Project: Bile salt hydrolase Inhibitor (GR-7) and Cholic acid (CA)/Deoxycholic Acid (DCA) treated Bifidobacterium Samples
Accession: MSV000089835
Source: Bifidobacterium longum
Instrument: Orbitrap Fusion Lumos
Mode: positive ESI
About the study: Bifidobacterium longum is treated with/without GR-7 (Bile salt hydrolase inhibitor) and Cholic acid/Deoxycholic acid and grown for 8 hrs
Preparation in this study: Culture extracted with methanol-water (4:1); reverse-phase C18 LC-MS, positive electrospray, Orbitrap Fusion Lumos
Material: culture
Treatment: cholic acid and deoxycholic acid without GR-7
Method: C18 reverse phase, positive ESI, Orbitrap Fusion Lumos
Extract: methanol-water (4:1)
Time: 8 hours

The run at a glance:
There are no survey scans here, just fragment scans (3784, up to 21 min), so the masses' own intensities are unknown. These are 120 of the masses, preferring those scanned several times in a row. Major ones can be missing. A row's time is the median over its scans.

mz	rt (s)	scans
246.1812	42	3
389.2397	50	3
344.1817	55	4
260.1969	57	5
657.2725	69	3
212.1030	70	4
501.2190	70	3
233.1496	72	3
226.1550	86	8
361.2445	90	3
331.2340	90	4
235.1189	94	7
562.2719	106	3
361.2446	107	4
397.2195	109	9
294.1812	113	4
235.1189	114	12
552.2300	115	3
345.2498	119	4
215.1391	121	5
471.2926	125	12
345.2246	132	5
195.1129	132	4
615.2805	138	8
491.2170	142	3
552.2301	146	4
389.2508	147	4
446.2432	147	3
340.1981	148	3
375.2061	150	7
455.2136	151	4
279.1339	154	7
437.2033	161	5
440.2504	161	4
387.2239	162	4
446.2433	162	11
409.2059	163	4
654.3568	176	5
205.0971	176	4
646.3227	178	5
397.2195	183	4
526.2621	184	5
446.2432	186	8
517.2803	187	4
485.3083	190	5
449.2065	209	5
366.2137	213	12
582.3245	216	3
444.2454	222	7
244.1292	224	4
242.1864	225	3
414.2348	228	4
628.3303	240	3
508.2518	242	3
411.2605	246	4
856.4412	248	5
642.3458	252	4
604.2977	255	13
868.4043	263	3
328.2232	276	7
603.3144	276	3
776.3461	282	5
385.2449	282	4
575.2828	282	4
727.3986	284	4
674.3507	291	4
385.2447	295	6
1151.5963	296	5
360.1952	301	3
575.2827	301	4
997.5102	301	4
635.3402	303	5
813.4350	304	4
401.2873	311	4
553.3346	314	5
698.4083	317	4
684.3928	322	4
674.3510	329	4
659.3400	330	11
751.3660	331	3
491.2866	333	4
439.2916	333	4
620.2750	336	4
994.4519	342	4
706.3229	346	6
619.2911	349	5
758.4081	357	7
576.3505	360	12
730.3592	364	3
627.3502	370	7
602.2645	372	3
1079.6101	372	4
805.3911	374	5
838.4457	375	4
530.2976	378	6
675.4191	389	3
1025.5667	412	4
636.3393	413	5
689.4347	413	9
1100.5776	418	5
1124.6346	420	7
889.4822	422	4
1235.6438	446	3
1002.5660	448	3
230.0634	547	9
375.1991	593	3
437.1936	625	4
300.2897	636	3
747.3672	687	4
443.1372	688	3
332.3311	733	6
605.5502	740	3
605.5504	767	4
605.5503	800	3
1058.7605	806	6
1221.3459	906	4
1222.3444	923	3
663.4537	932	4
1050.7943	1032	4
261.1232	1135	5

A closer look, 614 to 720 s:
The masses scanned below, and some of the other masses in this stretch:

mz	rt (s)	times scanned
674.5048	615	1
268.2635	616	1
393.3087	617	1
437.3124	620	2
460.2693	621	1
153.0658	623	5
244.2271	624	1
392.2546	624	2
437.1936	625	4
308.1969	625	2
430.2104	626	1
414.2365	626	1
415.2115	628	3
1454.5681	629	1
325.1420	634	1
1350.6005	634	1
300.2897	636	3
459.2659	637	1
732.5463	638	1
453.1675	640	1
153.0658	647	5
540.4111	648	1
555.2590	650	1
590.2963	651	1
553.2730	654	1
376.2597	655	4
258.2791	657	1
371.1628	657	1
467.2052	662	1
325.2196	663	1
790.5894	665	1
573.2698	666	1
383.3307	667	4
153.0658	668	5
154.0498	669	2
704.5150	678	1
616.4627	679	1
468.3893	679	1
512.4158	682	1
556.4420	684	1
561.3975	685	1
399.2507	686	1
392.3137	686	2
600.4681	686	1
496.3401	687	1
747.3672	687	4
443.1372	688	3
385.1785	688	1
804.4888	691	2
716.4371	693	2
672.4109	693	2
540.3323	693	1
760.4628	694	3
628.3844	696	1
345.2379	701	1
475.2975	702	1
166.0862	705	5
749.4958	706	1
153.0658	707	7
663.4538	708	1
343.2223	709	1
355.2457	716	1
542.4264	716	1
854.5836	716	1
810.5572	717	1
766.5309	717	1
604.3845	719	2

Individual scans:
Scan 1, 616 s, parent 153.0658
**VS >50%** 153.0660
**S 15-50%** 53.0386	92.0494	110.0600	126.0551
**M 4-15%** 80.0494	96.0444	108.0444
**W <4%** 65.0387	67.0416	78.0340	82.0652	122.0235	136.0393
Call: Fragments: 126.0551 C6H8NO2+, 92.0494 C6H6N+. [M+H]+ of C7H8N2O2: N1-Methyl-2-pyridone-5-carboxamide, Cn1cc(C(N)=O)ccc1=O, or an isomer much like it. (p = 0.96). Class: Pyridines and derivatives.
Possible structures for C7H8N2O2 [M+H]+ (probability):
N1-Methyl-2-pyridone-5-carboxamide, Cn1cc(C(N)=O)ccc1=O: 0.48
other: 0.52

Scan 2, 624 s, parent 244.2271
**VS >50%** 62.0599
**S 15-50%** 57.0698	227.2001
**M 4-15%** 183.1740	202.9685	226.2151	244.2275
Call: Peaks explained: 227.2001 C14H27O2+, 183.1740 C12H23O+, 62.0599 C2H8NO+, 57.0698 C4H9+. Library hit: N-lauroylethanolamine; C14H29NO2; [M+H]+; CCCCCCCCCCCC(=O)NCCO. Lipid shorthand: NAE 12:0. Branching and double-bond position are not determined by this spectrum. (Organic nitrogen compounds / Organonitrogen compounds)

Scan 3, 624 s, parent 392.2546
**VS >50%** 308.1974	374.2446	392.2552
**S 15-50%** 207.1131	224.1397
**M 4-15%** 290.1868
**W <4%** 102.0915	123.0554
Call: Fragment formulas: 308.1974 C16H26N3O3+, 290.1868 C16H24N3O2+, 224.1397 C11H18N3O2+, 207.1131 C11H15N2O2+. C21H34N3O4+; most likely C21H33N3O4 as [M+H]+. No structure assigned. (p = 0.99). Class: Benzene and substituted derivatives.
Possible structures for C21H33N3O4 [M+H]+ (probability):
CC(C)(C)C(=O)Nc1cc(NC(=O)C(C)(C)C)c(O)c(NC(=O)C(C)(C)C)c1 (in silico): 0.04
CC(C)CC(=O)Nc1cc(NC(=O)CC(C)C)c(O)c(NC(=O)CC(C)C)c1 (in silico): 0.04
CCCCC(=O)Nc1cc(NC(=O)CCCC)c(O)c(NC(=O)CCCC)c1 (in silico): 0.03
other: 0.89

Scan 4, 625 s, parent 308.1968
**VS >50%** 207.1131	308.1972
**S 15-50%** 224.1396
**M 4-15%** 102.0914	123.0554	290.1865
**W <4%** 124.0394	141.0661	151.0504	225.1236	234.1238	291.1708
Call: Peaks explained: 224.1396 C11H18N3O2+, 207.1131 C11H15N2O2+, 123.0554 C6H7N2O+. Composition C16H26N3O3+; not identified further. (p = 1.00)

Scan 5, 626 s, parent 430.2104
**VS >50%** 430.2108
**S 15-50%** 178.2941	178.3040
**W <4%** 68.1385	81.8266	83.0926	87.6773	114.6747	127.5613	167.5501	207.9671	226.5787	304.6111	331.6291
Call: Comes out with scan 3, and the two masses fit one molecule, C21H33N3O4, as [M+H]+ there and [M+K]+ here. That would make the ion C21H33KN3O4+.

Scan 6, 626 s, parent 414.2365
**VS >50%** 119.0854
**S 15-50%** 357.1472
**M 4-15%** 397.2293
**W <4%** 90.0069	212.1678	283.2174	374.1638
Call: Elutes with scan 3, and together they fit one molecule, C21H33N3O4, as [M+H]+ there and [M+Na]+ here. The ion is then C21H33N3NaO4+.

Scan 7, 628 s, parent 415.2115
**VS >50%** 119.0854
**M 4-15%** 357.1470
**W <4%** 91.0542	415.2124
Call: Composition C24H31O6+; not identified further. (p = 0.92)

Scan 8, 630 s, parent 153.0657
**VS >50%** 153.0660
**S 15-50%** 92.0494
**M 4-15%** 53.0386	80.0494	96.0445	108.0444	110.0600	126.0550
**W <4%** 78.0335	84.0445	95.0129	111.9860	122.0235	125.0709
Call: Fragment formulas: 126.0550 C6H8NO2+, 110.0600 C6H8NO+, 108.0444 C6H6NO+, 92.0494 C6H6N+, 80.0494 C5H6N+, 53.0386 C4H5+. Composition C7H9N2O2+; not identified further. (p = 1.00) Class: Pyridines and derivatives.

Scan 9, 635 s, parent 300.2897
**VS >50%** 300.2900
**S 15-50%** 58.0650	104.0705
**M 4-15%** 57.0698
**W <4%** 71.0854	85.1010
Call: Assigned product ions: 104.0705 C4H10NO2+, 71.0854 C5H11+, 58.0650 C3H8N+, 57.0698 C4H9+. Composition C18H38NO2+; not identified further. (p = 1.00).
Possible structures (probability):
laurcetium, CCCCCCCCCCCC[N+](C)(C)CC(=O)OCC as [M]+: 0.06
carboxymethyl-dimethyl-tetradecylazanium, CCCCCCCCCCCCCC[N+](C)(C)CC(=O)O as [M+H]+: 0.04
other: 0.90

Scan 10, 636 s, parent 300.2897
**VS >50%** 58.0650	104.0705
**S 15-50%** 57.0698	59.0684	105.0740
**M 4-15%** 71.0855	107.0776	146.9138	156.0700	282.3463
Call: Assigned ions: 104.0705 C4H10NO2+, 71.0855 C5H11+, 58.0650 C3H8N+, 57.0698 C4H9+. Composition C18H38NO2+; not identified further. (p = 1.00).
Possible structures (probability):
laurcetium, CCCCCCCCCCCC[N+](C)(C)CC(=O)OCC as [M]+: 0.06
carboxymethyl-dimethyl-tetradecylazanium, CCCCCCCCCCCCCC[N+](C)(C)CC(=O)O as [M+H]+: 0.04
other: 0.90

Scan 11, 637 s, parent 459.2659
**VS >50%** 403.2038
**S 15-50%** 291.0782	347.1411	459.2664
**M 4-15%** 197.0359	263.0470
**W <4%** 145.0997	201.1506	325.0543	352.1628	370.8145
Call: Precursor loses C4H8 to 403.2038. Fragment formulas: 403.2038 C23H32O4P+, 347.1411 C19H24O4P+, 291.0782 C15H16O4P+, 263.0470 C13H12O4P+, 197.0359 C9H10O3P+. Ion formula probably C27H40O4P+. (p = 0.54)

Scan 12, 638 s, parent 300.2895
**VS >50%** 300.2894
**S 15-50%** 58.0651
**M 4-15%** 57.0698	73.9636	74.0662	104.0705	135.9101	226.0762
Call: Assigned ions: 104.0705 C4H10NO2+, 58.0651 C3H8N+, 57.0698 C4H9+. Composition C18H38NO2+; not identified further. (p = 1.00)

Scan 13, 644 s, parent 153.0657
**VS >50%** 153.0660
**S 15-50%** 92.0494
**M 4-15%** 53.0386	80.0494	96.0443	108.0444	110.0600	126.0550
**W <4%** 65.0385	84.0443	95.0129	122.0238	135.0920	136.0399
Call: Neutral losses: H3N (ammonia) to 136.0399. Level 3: C7H8N2O2 | [M+H]+ | Cn1ccc(=O)c(C(=N)O)c1 or isomer. Belongs to Organoheterocyclic compounds > Pyridines and derivatives.

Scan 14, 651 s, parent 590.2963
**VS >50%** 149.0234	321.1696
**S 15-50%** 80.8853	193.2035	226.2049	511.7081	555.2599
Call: C31H44NO10+; most likely C31H40O10 as [M+NH4]+. No structure assigned. A better scan would help confirm this. (p = 0.88).
Possible structures for C31H40O10 [M+NH4]+ (probability):
CC(C)(CO)COC(=O)c1ccc(C(=O)OCC(C)(C)COC(=O)c2ccc(C(=O)OCC(C)(C)CO)cc2)cc1 (in silico): 0.11
other: 0.89

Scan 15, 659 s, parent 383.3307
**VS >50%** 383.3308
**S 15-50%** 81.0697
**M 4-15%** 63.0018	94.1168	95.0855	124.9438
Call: Fragments: 95.0855 C7H11+, 81.0697 C6H9+. Composition C27H43O+; not identified further. (p = 0.95). Class: Steroids and steroid derivatives.
Possible structures for C27H42O [M+H]+ (probability):
3,5-cholestadien-7-one, CC(C)CCCC(C)C1CCC2C3C(=O)C=C4C=CCCC4(C)C3CCC12C: 0.43
CC(C)CCCC(C)C1CCC2C3C(C=O)=C4C=CCCC4(C)C3CCC12C: 0.12
CC(C)CCCC(C)C1CCC2C3C(=O)C=C4CC=CCC4(C)C3CCC12C (in silico): 0.03
other: 0.42

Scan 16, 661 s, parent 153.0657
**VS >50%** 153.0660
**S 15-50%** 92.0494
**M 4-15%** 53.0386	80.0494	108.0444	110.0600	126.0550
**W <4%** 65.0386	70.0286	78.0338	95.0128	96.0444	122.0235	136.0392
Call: Fragments: 126.0550 C6H8NO2+, 110.0600 C6H8NO+, 108.0444 C6H6NO+, 92.0494 C6H6N+. [M+H]+ of C7H8N2O2: N1-Methyl-2-pyridone-5-carboxamide, Cn1cc(C(N)=O)ccc1=O, or an isomer much like it. (p = 0.96). Class: Pyridines and derivatives.
Possible structures for C7H8N2O2 [M+H]+ (probability):
N1-Methyl-2-pyridone-5-carboxamide, Cn1cc(C(N)=O)ccc1=O: 0.48
other: 0.52

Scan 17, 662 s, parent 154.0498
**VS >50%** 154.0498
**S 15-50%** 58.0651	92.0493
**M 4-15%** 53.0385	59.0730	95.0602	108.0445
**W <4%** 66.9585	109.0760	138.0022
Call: Precursor loses CH2O2 to 108.0445. Assigned ions: 108.0445 C6H6NO+, 92.0493 C6H6N+. C7H8NO3+; most likely C7H7NO3 as [M+H]+. No structure assigned.

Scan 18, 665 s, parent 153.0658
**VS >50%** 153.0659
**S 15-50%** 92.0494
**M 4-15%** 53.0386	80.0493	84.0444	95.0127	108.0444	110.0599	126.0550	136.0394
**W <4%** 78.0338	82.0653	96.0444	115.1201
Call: Peaks explained: 108.0444 C6H6NO+, 92.0494 C6H6N+, 80.0493 C5H6N+. C7H8N2O2, [M+H]+: Cn1ccc(=O)c(C(=N)O)c1 or an isomer (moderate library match). Compound class: Organoheterocyclic compounds > Pyridines and derivatives.

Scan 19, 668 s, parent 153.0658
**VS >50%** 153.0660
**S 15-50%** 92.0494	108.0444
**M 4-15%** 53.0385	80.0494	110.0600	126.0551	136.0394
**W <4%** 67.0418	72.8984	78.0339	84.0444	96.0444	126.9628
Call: Fragment formulas: 108.0444 C6H6NO+, 92.0494 C6H6N+, 80.0494 C5H6N+. C7H8N2O2, [M+H]+: Cn1ccc(=O)c(C(=N)O)c1 or an isomer (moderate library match). The spectrum does not separate it from N1-Methyl-2-pyridone-5-carboxamide (Cn1cc(C(=N)O)ccc1=O). Compound class: Organoheterocyclic compounds > Pyridines and derivatives.

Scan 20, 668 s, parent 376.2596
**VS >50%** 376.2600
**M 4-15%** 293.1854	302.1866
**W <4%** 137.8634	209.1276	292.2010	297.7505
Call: Peaks explained: 302.1866 C17H24N3O2+, 293.1854 C16H25N2O3+, 292.2010 C16H26N3O2+, 209.1276 C11H17N2O2+. [M+H]+ of C21H33N3O3; a weak lead is CC(C)(C)C(=O)Nc1cc(NC(=O)C(C)(C)C)cc(NC(=O)C(C)(C)C)c1 or something close to it. (p = 0.52).
Possible structures for C21H33N3O3 [M+H]+ (probability):
CC(C)(C)C(=O)Nc1cc(NC(=O)C(C)(C)C)cc(NC(=O)C(C)(C)C)c1: 0.33
N-[3,5-bis(2-methylbutanoylamino)phenyl]-2-methylbutanamide, CCC(C)C(=O)Nc1cc(NC(=O)C(C)CC)cc(NC(=O)C(C)CC)c1: 0.10
CC(C)(C)C(=O)Nc1ccc(NC(=O)C(C)(C)C)c(NC(=O)C(C)(C)C)c1: 0.03
other: 0.54

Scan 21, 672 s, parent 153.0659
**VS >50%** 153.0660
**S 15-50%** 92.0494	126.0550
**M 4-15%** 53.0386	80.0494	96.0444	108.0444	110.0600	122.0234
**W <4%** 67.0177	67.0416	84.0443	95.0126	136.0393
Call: Peaks explained: 108.0444 C6H6NO+, 95.0126 C5H3O2+, 92.0494 C6H6N+, 84.0443 C4H6NO+, 80.0494 C5H6N+, 53.0386 C4H5+. [M+H]+ of C7H8N2O2; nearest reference n1(C)ccc(=O)c(C(=N)O)c1, or a close isomer. Compound class: Organoheterocyclic compounds > Pyridines and derivatives.

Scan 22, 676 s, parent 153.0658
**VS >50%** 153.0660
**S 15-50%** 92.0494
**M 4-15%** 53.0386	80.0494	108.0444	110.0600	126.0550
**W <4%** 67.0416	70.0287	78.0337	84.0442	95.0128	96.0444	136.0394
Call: Peaks explained: 126.0550 C6H8NO2+, 110.0600 C6H8NO+, 92.0494 C6H6N+, 80.0494 C5H6N+. [M+H]+ of C7H8N2O2: N1-Methyl-2-pyridone-5-carboxamide, Cn1cc(C(N)=O)ccc1=O, or an isomer much like it. (p = 0.96). Class: Pyridines and derivatives.
Possible structures for C7H8N2O2 [M+H]+ (probability):
N1-Methyl-2-pyridone-5-carboxamide, Cn1cc(C(N)=O)ccc1=O: 0.48
other: 0.52

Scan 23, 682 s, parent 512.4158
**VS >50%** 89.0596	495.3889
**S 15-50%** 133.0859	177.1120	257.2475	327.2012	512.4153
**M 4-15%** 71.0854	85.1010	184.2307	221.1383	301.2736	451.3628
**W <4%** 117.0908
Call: Precursor loses NH3 to 495.3889. Fragment formulas: 495.3889 C26H55O8+, 327.2012 C14H31O8+, 257.2475 C16H33O2+, 177.1120 C8H17O4+, 133.0859 C6H13O3+, 89.0596 C4H9O2+. [M+NH4]+ of C26H54O8; a weak lead is Dodecylheptaglycol, CCCCCCCCCCCCOCCOCCOCCOCCOCCOCCOCCO or something close to it. (p = 0.52). Class: Organooxygen compounds.
Possible structures for C26H54O8 [M+NH4]+ (probability):
Dodecylheptaglycol, CCCCCCCCCCCCOCCOCCOCCOCCOCCOCCOCCO: 0.39
other: 0.61

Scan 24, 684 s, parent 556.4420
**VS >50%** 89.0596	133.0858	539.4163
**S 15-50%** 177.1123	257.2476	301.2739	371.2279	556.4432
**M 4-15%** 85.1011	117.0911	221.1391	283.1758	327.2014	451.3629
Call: Peaks explained: 539.4163 C28H59O9+, 177.1123 C8H17O4+, 133.0858 C6H13O3+, 89.0596 C4H9O2+. [M+NH4]+ of C28H58O9; a weak lead is Octaethylene glycol monododecyl ether, CCCCCCCCCCCCOCCOCCOCCOCCOCCOCCOCCOCCO or something close to it. (p = 0.53). Class: Organooxygen compounds.
Possible structures for C28H58O9 [M+NH4]+ (probability):
Octaethylene glycol monododecyl ether, CCCCCCCCCCCCOCCOCCOCCOCCOCCOCCOCCOCCO: 0.45
other: 0.55

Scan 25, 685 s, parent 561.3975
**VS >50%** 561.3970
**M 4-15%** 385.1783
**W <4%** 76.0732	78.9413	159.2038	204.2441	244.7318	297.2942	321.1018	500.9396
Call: Elutes with scan 24, and the two masses fit one molecule, C28H58O9, as [M+NH4]+ there and [M+Na]+ here. That would make the ion C28H58NaO9+.

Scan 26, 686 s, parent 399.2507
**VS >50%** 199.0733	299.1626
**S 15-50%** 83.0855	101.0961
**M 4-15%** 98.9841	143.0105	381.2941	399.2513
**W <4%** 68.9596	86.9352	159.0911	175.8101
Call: Fragment formulas: 199.0733 C6H16O5P+, 101.0961 C6H13O+, 83.0855 C6H11+. Putatively Tri(butoxyethyl)phosphate (C18H39O7P, [M+H]+): CCCCOCCOP(=O)(OCCOCCCC)OCCOCCCC. Compound class: Organic phosphoric acids and derivatives.

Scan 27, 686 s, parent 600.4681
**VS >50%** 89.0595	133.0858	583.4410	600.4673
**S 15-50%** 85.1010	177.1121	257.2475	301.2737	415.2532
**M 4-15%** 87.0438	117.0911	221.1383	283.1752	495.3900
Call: Fragments: 583.4410 C30H63O10+, 89.0595 C4H9O2+. Tentative: Polidocanol (C30H62O10, [M+NH4]+), O(CCOCCO)CCOCCOCCOCCOCCOCCOCCOCCCCCCCCCCCC, or a close isomer. The spectrum does not place double bonds or branches. Class: Organic oxygen compounds > Organooxygen compounds.

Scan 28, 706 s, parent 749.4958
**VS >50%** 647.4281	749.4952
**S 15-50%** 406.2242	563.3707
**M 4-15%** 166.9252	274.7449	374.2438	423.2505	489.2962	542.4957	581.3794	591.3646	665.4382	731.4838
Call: Precursor loses H2O to 731.4838. No formula scored well. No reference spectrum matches.

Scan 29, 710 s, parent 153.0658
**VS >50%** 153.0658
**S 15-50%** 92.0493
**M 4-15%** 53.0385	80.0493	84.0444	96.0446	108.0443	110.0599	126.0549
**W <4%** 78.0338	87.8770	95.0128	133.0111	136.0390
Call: Fragments: 108.0443 C6H6NO+, 92.0493 C6H6N+, 80.0493 C5H6N+, 53.0385 C4H5+. Level 3: C7H8N2O2 | [M+H]+ | Cn1ccc(=O)c(C(=N)O)c1 or isomer. (Pyridines and derivatives)

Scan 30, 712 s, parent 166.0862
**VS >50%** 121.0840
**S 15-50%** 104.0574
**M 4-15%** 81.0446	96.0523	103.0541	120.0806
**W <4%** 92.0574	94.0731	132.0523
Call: Precursor loses CH2O2 to 120.0806. Peaks explained: 120.0806 C8H10N+, 103.0541 C8H7+. Composition C9H12NO2+; not identified further. Much of the strong signal is not assigned to this ion.

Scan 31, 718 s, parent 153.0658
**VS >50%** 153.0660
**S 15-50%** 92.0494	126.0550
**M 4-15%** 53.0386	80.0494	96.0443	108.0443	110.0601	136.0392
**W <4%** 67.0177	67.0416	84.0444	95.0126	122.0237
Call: Peaks explained: 108.0443 C6H6NO+, 92.0494 C6H6N+, 53.0386 C4H5+. C7H8N2O2, [M+H]+: Cn1ccc(=O)c(C(=N)O)c1 or an isomer (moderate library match). Compound class: Organoheterocyclic compounds / Pyridines and derivatives.

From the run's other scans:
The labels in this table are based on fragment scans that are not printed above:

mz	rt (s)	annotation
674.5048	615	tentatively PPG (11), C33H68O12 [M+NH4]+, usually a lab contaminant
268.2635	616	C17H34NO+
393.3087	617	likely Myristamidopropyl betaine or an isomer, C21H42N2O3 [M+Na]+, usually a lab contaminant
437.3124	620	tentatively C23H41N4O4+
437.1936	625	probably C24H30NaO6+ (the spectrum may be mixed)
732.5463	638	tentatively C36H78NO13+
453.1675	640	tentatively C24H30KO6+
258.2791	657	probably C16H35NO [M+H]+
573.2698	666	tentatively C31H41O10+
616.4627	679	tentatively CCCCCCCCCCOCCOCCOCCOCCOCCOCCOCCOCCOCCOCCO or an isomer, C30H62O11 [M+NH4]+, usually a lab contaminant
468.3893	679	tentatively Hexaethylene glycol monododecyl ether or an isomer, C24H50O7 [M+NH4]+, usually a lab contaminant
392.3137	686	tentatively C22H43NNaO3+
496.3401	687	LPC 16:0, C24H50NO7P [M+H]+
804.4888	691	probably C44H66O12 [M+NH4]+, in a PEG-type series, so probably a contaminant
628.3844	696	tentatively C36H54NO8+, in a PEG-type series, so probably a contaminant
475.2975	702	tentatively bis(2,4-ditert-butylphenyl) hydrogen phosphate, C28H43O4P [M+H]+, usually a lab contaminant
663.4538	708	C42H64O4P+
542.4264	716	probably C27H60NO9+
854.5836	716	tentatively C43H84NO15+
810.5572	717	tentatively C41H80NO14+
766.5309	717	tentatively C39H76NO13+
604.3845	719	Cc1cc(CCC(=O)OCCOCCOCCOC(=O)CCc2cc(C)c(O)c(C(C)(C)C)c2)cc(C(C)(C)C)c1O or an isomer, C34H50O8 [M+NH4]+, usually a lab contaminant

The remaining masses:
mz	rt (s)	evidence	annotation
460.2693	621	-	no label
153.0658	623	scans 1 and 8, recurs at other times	N1-Methyl-2-pyridone-5-carboxamide or an isomer, C7H8N2O2 [M+H]+ (perhaps background, or a peak's tail)
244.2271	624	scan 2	putatively N-lauroylethanolamine or an isomer, C14H29NO2 [M+H]+
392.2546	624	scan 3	probably C21H33N3O4 [M+H]+
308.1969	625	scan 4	C16H26N3O3+
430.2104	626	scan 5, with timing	probably [M+K]+ of the molecule that gives 392.2546 (C21H33N3O4)
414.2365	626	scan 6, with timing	probably [M+Na]+ of the molecule that gives 392.2546 (C21H33N3O4)
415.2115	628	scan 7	C24H31O6+
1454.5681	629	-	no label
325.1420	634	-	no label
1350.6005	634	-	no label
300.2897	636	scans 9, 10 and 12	C18H38NO2+
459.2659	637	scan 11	tentatively C27H40O4P+
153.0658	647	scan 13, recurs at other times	tentatively Cn1ccc(=O)c(C(=N)O)c1 or an isomer, C7H8N2O2 [M+H]+ (perhaps background, or a peak's tail)
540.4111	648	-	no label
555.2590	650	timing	probably [M+H-H2O]+ of the molecule that gives 590.2963 (C31H40O10)
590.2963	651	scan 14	probably C31H40O10 [M+NH4]+
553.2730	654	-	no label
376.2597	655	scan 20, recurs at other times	tentatively CC(C)(C)C(=O)Nc1cc(NC(=O)C(C)(C)C)cc(NC(=O)C(C)(C)C)c1 or an isomer, C21H33N3O3 [M+H]+, usually a lab contaminant (perhaps background, or a peak's tail)
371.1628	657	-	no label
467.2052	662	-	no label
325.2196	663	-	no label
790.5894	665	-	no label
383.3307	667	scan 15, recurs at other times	C27H43O+ (perhaps background, or a peak's tail)
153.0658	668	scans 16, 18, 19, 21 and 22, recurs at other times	N1-Methyl-2-pyridone-5-carboxamide or an isomer, C7H8N2O2 [M+H]+ (perhaps background, or a peak's tail)
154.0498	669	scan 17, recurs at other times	probably C7H7NO3 [M+H]+ (perhaps background, or a peak's tail)
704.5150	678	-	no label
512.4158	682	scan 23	tentatively Dodecylheptaglycol or an isomer, C26H54O8 [M+NH4]+, usually a lab contaminant
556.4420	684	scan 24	tentatively Octaethylene glycol monododecyl ether or an isomer, C28H58O9 [M+NH4]+, usually a lab contaminant
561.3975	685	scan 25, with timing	probably [M+Na]+ of the molecule that gives 556.4420 (tentatively Octaethylene glycol monododecyl ether or an isomer), usually a lab contaminant
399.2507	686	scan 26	putatively Tri(butoxyethyl)phosphate, C18H39O7P [M+H]+, usually a lab contaminant
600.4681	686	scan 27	tentatively Polidocanol or an isomer, C30H62O10 [M+NH4]+, usually a lab contaminant
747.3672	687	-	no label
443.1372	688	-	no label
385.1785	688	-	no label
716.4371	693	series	likely a PEG-type polymer or detergent, one of a series 44.026 Da apart in neutral mass
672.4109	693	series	likely a PEG-type polymer or detergent, one of a series 44.026 Da apart in neutral mass
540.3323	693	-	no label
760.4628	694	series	likely a PEG-type polymer or detergent, one of a series 44.026 Da apart in neutral mass
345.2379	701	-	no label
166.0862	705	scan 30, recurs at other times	probably C9H12NO2+ (the spectrum may be mixed) (perhaps background, or a peak's tail)
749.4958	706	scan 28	no label
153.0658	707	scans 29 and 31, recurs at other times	tentatively Cn1ccc(=O)c(C(=N)O)c1 or an isomer, C7H8N2O2 [M+H]+ (perhaps background, or a peak's tail)
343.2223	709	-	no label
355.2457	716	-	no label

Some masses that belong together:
- At 624 s, 3 masses probably come from one molecule, C21H33N3O4: 392.2546 [M+H]+, 414.2365 [M+Na]+ and 430.2104 [M+K]+.
- At 651 s, 2 masses probably come from one molecule, C31H40O10: 590.2963 [M+NH4]+ and 555.2590 [M+H-H2O]+.
- At 684 s, 2 masses probably come from one molecule, tentatively Octaethylene glycol monododecyl ether or an isomer (C28H58O9), usually a lab contaminant: 556.4420 [M+NH4]+ and 561.3975 [M+Na]+.